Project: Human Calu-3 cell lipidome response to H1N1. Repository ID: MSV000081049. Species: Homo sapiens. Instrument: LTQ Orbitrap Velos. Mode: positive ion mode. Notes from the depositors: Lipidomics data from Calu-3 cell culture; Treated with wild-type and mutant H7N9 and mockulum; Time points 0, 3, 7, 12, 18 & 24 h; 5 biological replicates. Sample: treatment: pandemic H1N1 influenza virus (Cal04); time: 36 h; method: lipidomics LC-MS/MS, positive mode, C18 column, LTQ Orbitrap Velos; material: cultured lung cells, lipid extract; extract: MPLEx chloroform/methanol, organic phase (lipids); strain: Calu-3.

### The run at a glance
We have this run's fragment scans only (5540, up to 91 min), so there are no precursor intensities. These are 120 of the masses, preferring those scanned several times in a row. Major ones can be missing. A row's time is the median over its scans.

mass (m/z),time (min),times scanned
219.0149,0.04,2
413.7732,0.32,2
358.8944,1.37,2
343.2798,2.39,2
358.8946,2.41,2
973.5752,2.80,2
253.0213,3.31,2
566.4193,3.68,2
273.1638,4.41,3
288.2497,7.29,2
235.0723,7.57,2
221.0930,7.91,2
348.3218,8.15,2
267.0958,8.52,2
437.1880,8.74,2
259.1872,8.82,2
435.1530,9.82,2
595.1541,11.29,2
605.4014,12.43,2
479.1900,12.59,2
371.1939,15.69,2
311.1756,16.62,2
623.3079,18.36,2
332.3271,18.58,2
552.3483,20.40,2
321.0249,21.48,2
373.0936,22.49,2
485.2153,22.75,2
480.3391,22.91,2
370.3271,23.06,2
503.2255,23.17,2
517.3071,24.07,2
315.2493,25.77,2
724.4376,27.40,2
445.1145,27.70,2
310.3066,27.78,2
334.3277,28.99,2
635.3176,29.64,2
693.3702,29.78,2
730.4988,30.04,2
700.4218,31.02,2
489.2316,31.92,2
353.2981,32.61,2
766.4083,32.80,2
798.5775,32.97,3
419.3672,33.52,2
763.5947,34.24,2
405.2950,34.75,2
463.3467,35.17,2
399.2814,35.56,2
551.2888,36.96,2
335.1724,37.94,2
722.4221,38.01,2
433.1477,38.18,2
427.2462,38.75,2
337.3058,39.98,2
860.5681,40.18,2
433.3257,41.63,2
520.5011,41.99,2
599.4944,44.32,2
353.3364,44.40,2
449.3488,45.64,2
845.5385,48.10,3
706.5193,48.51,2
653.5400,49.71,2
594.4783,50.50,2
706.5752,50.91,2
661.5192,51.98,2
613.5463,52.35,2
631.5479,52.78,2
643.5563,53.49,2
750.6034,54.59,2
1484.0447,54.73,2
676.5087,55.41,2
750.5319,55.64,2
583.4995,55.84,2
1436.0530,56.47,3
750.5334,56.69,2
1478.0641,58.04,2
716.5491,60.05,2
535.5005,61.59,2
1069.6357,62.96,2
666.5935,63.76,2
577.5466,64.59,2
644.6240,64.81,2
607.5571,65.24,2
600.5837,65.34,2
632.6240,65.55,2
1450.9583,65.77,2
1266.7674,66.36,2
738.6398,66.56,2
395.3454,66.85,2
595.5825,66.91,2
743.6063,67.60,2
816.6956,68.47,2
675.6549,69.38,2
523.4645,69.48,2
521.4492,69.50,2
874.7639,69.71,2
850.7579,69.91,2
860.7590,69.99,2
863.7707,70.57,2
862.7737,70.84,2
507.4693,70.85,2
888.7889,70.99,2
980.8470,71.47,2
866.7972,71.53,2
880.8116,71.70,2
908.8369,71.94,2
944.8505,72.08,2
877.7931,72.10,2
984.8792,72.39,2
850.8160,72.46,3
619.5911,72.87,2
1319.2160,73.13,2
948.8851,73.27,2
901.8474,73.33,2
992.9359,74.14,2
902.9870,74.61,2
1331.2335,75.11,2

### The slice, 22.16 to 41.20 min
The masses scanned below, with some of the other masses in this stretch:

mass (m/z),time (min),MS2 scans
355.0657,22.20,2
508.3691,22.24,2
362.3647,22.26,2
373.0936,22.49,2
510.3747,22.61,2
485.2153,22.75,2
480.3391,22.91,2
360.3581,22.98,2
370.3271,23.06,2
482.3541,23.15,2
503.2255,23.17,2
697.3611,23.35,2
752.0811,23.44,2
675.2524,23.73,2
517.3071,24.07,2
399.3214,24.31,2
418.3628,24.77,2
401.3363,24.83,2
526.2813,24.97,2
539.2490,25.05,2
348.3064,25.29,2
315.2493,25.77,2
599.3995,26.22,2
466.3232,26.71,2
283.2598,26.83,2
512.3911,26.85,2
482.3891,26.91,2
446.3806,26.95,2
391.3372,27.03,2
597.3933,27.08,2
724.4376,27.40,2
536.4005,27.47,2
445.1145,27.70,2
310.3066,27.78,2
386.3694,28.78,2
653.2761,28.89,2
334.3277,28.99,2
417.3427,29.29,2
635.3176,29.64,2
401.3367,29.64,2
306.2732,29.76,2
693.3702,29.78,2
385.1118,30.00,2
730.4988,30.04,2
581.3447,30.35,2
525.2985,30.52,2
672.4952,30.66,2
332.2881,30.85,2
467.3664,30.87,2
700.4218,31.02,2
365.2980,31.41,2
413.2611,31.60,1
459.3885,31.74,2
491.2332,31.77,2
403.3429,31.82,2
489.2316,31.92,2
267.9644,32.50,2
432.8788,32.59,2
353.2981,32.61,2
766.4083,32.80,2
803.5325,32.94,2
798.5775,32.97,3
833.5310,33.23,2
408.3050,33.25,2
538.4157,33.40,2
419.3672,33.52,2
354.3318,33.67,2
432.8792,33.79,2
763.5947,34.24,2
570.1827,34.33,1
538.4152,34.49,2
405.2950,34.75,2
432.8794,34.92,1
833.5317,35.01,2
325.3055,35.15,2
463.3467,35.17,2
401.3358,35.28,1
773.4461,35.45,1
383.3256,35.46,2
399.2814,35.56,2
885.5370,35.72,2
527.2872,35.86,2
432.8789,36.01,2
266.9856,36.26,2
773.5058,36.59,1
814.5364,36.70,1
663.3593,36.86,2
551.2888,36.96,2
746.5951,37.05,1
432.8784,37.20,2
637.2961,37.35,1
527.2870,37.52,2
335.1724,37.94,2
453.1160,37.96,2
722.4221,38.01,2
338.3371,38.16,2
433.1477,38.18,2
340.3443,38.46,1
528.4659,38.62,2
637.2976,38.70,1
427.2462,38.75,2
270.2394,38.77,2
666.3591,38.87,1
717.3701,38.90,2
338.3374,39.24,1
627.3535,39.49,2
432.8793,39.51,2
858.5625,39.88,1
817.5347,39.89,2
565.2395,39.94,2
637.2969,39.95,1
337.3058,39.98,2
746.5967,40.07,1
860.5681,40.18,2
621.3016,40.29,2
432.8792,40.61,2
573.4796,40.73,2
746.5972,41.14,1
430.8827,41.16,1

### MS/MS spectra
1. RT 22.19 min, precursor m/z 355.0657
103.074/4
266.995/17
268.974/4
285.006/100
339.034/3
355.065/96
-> Likely siloxane background ion. (p = 0.95)

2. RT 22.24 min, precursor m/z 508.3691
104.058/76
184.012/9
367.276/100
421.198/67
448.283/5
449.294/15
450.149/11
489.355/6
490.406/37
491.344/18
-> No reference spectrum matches. No formula scored well. Losses from the precursor: NH3 to 491.344, C3H9N to 449.294.

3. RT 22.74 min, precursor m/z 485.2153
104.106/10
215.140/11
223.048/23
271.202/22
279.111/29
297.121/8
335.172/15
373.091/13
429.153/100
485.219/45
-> Ion formula probably C25H34NaO8+. A better scan would help confirm this. (p = 0.69).
Annotated peaks:
485.219 precursor
429.153 C21H26NaO8+ loss of C4H8
373.091 C17H18NaO8+
215.140 C13H20NaO+

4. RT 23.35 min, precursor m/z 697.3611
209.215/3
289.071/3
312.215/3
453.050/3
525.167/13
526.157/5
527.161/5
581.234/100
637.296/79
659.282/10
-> Level 4: C38H45FN8O4 | [M+H]+.
Annotated peaks:
637.296 C36H38FN6O4+ loss of C2H8N2
581.234 C32H30FN6O4+
527.161 C26H20FN8O4+
525.167 C28H22FN6O4+

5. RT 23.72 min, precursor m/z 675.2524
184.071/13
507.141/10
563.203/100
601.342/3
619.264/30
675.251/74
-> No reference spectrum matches. No formula scored well.

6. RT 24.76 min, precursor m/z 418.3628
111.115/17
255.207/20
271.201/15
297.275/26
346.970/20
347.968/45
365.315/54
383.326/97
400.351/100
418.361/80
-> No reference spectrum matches. Ranked ion formulas (unconfirmed): C22H48N3O4+, score 0.38. Losses from the precursor: H2O to 400.351, H2O + NH3 to 383.326.

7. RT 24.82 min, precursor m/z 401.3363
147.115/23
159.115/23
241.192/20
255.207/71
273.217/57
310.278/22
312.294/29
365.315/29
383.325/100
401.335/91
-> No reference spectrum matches. Ranked ion formulas (unconfirmed): C22H45N2O4+, score 0.66. If right, neutral C22H44N2O4, [M+H]+. Under C22H45N2O4+: peaks explained: 383.325 C22H43N2O3+, 365.315 C22H41N2O2+, 273.217 C14H29N2O3+, 255.207 C14H27N2O2+, 241.192 C13H25N2O2+. Losses from the precursor: H2O to 383.325, 2 H2O to 365.315.

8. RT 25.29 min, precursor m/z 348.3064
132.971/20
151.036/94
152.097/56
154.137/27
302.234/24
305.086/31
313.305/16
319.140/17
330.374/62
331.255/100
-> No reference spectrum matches. No formula scored well.

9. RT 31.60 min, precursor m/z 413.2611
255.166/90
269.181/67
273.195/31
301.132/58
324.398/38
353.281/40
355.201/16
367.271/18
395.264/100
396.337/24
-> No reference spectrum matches. No formula scored well.

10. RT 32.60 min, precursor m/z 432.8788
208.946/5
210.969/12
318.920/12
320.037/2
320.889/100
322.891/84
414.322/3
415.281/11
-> Likely inorganic or metal-containing ion. (p = 0.80)

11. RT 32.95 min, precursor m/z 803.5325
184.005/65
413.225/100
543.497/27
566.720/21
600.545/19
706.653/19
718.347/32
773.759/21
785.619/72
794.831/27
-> Ion formula probably C45H76N2O8P+. A better scan would help confirm this.

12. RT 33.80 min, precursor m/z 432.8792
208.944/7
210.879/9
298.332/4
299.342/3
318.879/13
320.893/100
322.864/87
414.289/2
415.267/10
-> Likely inorganic or metal-containing ion. A better scan would help confirm this. (p = 0.69)

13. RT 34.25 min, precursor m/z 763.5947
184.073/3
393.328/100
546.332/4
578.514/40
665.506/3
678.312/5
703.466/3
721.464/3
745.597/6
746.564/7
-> Likely the lipid PC 33:1 (C41H80NO8P, [M+NH4]+). A better scan would help confirm this. (p = 0.86).
Annotated peaks:
578.514 C36H68NO4+

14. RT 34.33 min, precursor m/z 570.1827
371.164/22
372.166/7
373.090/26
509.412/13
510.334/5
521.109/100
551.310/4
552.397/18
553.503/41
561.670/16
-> Ion formula probably C25H32NO14+. Some main peaks are unassigned, so the spectrum may be mixed.

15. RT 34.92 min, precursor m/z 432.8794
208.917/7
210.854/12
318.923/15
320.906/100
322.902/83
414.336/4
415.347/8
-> Likely inorganic or metal-containing ion. A better scan would help confirm this. (p = 0.77)

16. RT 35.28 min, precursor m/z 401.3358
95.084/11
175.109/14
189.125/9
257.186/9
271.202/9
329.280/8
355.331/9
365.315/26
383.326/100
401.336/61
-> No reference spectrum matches. Ranked ion formulas (unconfirmed): C22H45N2O4+, score 0.90. If right, neutral C22H44N2O4, [M+H]+. Under C22H45N2O4+: fragments: 383.326 C22H43N2O3+, 365.315 C22H41N2O2+, 355.331 C21H43N2O2+, 329.280 C18H37N2O3+, 271.202 C14H27N2O3+, 257.186 C13H25N2O3+. Losses from the precursor: H2O to 383.326, 2 H2O to 365.315.

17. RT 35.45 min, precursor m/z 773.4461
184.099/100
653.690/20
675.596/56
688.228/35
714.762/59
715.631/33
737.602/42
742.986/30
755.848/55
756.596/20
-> Ion formula probably C41H66NaO12+. A better scan would help confirm this. Some main peaks are unassigned, so the spectrum may be mixed.

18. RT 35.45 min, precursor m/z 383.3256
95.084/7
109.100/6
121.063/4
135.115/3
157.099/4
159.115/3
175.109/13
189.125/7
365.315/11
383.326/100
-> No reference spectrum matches. No formula scored well. Losses from the precursor: H2O to 365.315.

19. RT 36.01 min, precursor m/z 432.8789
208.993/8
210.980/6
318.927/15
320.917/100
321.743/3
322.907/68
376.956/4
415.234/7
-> Likely inorganic or metal-containing ion. A better scan would help confirm this. (p = 0.72)

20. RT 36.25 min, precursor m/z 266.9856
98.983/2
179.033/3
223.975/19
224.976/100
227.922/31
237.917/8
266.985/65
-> Likely inorganic or metal-containing ion. (p = 0.80)

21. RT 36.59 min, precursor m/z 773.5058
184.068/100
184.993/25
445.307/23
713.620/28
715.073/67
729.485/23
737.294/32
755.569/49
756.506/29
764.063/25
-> Ion formula probably C40H74N2O10P+. A better scan would help confirm this.

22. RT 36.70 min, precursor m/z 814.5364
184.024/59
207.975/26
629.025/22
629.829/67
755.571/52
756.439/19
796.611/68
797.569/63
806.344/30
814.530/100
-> Ion formula probably C42H77N3O10P+. Another ion of the same compound would help confirm this.

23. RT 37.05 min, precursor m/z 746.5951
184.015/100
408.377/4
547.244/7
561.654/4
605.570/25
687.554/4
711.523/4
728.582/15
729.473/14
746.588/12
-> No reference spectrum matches. Ranked ion formulas (unconfirmed): C42H84NO7S+, score 0.09. Losses from the precursor: H2O to 728.582.

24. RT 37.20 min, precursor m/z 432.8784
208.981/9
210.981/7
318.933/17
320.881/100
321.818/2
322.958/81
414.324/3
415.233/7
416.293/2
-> Likely inorganic or metal-containing ion. (p = 0.80)

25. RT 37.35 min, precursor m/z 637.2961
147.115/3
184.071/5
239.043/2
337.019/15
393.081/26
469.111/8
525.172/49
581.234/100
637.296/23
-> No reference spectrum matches. Ranked ion formulas (unconfirmed): C34H46NaO10+, score 0.26; C31H45N2O12+, score 0.09. Losses from the precursor: C4H8 to 581.234.

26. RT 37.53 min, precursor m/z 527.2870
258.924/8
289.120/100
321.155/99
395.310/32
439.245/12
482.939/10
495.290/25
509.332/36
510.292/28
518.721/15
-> Ion formula probably C28H39N4O6+. (p = 0.73).
Annotated peaks:
439.245 C25H33N3O4+•
321.155 C15H21N4O4+
289.120 C15H17N2O4+
Candidates for C28H38N4O6 [M+H]+, with the chance of each:
11% Iganidipine, C=CCN1CCN(CC(C)(C)COC(=O)C2=C(C)NC(C)=C(C(=O)OC)C2c2cccc([N+](=O)[O-])c2)CC1
89% other

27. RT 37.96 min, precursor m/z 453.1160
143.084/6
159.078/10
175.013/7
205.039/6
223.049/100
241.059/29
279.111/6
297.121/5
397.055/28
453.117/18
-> Ion formula probably C22H22NaO9+. A better scan would help confirm this. Some main peaks are unassigned, so the spectrum may be mixed.

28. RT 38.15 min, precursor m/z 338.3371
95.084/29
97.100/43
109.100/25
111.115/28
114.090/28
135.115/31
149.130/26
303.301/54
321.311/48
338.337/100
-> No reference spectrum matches. No formula scored well. Losses from the precursor: NH3 to 321.311, H2O + NH3 to 303.301.

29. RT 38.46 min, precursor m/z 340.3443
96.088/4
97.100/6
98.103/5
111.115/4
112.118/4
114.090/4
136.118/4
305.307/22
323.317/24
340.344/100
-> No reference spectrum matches. No formula scored well. Losses from the precursor: NH3 to 323.317, H2O + NH3 to 305.307.

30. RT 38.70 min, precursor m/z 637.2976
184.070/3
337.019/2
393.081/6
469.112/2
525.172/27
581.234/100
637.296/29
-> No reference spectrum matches. Ranked ion formulas (unconfirmed): C34H46NaO10+, score 0.50; C31H45N2O12+, score 0.12. If right, neutral C34H46O10, [M+Na]+. Under C34H46NaO10+: assigned ions: 581.234 C30H38NaO10+, 525.172 C26H30NaO10+. Losses from the precursor: C4H8 to 581.234.

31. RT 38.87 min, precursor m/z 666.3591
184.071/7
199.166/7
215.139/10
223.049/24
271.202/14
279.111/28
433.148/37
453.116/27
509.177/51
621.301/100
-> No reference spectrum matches. Ranked ion formulas (unconfirmed): C33H52N3O11+, score 0.10. Losses from the precursor: C2H7N to 621.301.

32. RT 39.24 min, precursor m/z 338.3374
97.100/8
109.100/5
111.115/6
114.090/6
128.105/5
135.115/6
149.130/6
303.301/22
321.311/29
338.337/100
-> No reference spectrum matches. No formula scored well. Losses from the precursor: NH3 to 321.311, H2O + NH3 to 303.301.

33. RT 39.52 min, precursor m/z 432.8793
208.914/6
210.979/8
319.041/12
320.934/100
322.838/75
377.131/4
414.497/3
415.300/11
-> Likely inorganic or metal-containing ion. A better scan would help confirm this. (p = 0.76)

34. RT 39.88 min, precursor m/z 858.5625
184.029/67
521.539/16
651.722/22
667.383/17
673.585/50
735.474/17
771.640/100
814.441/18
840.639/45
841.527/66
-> Ion formula probably C44H81N3O11P+. Another ion of the same compound would help confirm this.

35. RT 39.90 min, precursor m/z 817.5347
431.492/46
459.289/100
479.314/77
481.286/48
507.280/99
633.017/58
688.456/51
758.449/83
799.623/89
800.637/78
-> Ion formula probably C42H78N2O11P+. A better scan would help confirm this.

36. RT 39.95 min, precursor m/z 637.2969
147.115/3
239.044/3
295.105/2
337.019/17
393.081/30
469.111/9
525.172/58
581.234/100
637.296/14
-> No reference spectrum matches. Ranked ion formulas (unconfirmed): C31H45N2O12+, score 0.13. Losses from the precursor: C4H8 to 581.234.

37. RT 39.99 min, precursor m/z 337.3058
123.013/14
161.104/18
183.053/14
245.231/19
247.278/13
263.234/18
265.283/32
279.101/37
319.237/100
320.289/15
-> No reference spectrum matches. No formula scored well.

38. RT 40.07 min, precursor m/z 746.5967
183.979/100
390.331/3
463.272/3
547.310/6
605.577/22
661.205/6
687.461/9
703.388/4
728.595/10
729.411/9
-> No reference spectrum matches. Ranked ion formulas (unconfirmed): C42H86NO5P2+, score 0.10. Losses from the precursor: C2H8NO4P to 605.577.

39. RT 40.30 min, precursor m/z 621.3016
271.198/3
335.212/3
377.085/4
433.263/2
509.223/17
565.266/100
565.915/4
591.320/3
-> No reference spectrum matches. Ranked ion formulas (unconfirmed): C31H45N2O11+, score 0.10.

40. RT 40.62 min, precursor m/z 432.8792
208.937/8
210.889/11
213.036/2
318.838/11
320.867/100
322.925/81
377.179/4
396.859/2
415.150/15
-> Likely inorganic or metal-containing ion. A better scan would help confirm this. (p = 0.69)

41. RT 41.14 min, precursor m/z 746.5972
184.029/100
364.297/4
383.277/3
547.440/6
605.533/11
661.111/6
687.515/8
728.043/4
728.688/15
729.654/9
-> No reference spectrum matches. Ranked ion formulas (unconfirmed): C42H86NO5P2+, score 0.14.

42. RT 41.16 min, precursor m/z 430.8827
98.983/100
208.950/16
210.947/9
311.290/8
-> Likely inorganic or metal-containing ion. (p = 0.80)

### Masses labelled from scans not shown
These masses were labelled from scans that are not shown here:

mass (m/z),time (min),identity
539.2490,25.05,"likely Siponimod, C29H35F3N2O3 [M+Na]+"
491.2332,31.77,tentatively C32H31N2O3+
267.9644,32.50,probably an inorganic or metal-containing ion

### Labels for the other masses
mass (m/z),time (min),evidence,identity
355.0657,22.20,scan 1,probably a siloxane background ion
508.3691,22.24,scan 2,unknown
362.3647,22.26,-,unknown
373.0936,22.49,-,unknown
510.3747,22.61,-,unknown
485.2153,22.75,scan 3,tentatively C25H34NaO8+
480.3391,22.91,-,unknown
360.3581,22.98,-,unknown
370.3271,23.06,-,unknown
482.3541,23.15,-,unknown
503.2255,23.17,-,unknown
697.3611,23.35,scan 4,probably C38H45FN8O4 [M+H]+
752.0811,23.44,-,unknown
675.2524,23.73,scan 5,unknown
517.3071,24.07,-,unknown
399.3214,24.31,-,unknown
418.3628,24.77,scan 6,unknown
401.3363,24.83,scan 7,unknown
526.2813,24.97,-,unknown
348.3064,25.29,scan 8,unknown
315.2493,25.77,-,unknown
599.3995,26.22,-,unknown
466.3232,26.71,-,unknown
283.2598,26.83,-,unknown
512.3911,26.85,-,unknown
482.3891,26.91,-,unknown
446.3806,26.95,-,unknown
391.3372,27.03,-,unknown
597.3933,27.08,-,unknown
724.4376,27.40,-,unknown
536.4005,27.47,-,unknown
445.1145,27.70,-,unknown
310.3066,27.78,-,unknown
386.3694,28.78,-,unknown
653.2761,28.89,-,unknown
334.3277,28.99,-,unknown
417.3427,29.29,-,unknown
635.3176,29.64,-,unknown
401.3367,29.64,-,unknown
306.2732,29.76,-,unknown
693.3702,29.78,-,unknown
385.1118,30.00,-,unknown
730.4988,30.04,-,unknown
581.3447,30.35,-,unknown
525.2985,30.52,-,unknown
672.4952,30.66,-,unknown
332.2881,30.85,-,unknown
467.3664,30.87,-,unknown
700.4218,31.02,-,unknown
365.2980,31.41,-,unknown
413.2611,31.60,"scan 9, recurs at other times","unknown (perhaps background, or a peak's tail)"
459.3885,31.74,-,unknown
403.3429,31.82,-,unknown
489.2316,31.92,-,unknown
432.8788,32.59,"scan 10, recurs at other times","probably an inorganic or metal-containing ion (perhaps background, or a peak's tail)"
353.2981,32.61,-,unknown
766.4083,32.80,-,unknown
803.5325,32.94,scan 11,tentatively C45H76N2O8P+
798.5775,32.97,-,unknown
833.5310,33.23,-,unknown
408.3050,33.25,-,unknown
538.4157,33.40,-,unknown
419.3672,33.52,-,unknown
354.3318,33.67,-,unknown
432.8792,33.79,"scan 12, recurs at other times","probably an inorganic or metal-containing ion (perhaps background, or a peak's tail)"
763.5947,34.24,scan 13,"likely PC 33:1, C41H80NO8P [M+NH4]+"
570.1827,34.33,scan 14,tentatively C25H32NO14+ (the spectrum may be mixed)
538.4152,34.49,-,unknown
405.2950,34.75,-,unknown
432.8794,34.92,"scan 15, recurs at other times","probably an inorganic or metal-containing ion (perhaps background, or a peak's tail)"
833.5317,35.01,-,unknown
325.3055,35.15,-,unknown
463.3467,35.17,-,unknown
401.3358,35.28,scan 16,unknown
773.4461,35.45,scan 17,tentatively C41H66NaO12+ (the spectrum may be mixed)
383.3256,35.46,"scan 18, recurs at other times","unknown (perhaps background, or a peak's tail)"
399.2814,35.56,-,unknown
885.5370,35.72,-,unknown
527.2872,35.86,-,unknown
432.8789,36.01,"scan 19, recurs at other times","probably an inorganic or metal-containing ion (perhaps background, or a peak's tail)"
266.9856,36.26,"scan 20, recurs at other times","probably an inorganic or metal-containing ion (perhaps background, or a peak's tail)"
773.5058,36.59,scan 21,tentatively C40H74N2O10P+
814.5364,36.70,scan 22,tentatively C42H77N3O10P+
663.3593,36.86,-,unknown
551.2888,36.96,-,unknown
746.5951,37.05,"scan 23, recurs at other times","unknown (perhaps background, or a peak's tail)"
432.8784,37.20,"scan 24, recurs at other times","probably an inorganic or metal-containing ion (perhaps background, or a peak's tail)"
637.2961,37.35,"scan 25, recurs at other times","unknown (perhaps background, or a peak's tail)"
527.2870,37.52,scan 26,tentatively C28H39N4O6+
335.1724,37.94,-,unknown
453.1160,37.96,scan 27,tentatively C22H22NaO9+ (the spectrum may be mixed)
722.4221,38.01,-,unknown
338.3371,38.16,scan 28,unknown
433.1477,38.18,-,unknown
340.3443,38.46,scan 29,unknown
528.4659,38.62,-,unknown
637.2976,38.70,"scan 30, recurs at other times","unknown (perhaps background, or a peak's tail)"
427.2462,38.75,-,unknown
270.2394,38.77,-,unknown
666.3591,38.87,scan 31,unknown
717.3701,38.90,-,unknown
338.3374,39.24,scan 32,unknown
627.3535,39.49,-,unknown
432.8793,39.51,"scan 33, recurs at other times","probably an inorganic or metal-containing ion (perhaps background, or a peak's tail)"
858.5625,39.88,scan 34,tentatively C44H81N3O11P+
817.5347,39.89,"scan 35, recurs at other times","tentatively C42H78N2O11P+ (perhaps background, or a peak's tail)"
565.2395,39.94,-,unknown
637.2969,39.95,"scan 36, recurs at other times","unknown (perhaps background, or a peak's tail)"
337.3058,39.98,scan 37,unknown
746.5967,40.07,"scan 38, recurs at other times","unknown (perhaps background, or a peak's tail)"
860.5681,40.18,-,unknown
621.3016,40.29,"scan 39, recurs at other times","unknown (perhaps background, or a peak's tail)"
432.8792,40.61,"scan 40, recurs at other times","probably an inorganic or metal-containing ion (perhaps background, or a peak's tail)"
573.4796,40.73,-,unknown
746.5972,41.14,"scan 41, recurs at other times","unknown (perhaps background, or a peak's tail)"
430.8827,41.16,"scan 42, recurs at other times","probably an inorganic or metal-containing ion (perhaps background, or a peak's tail)"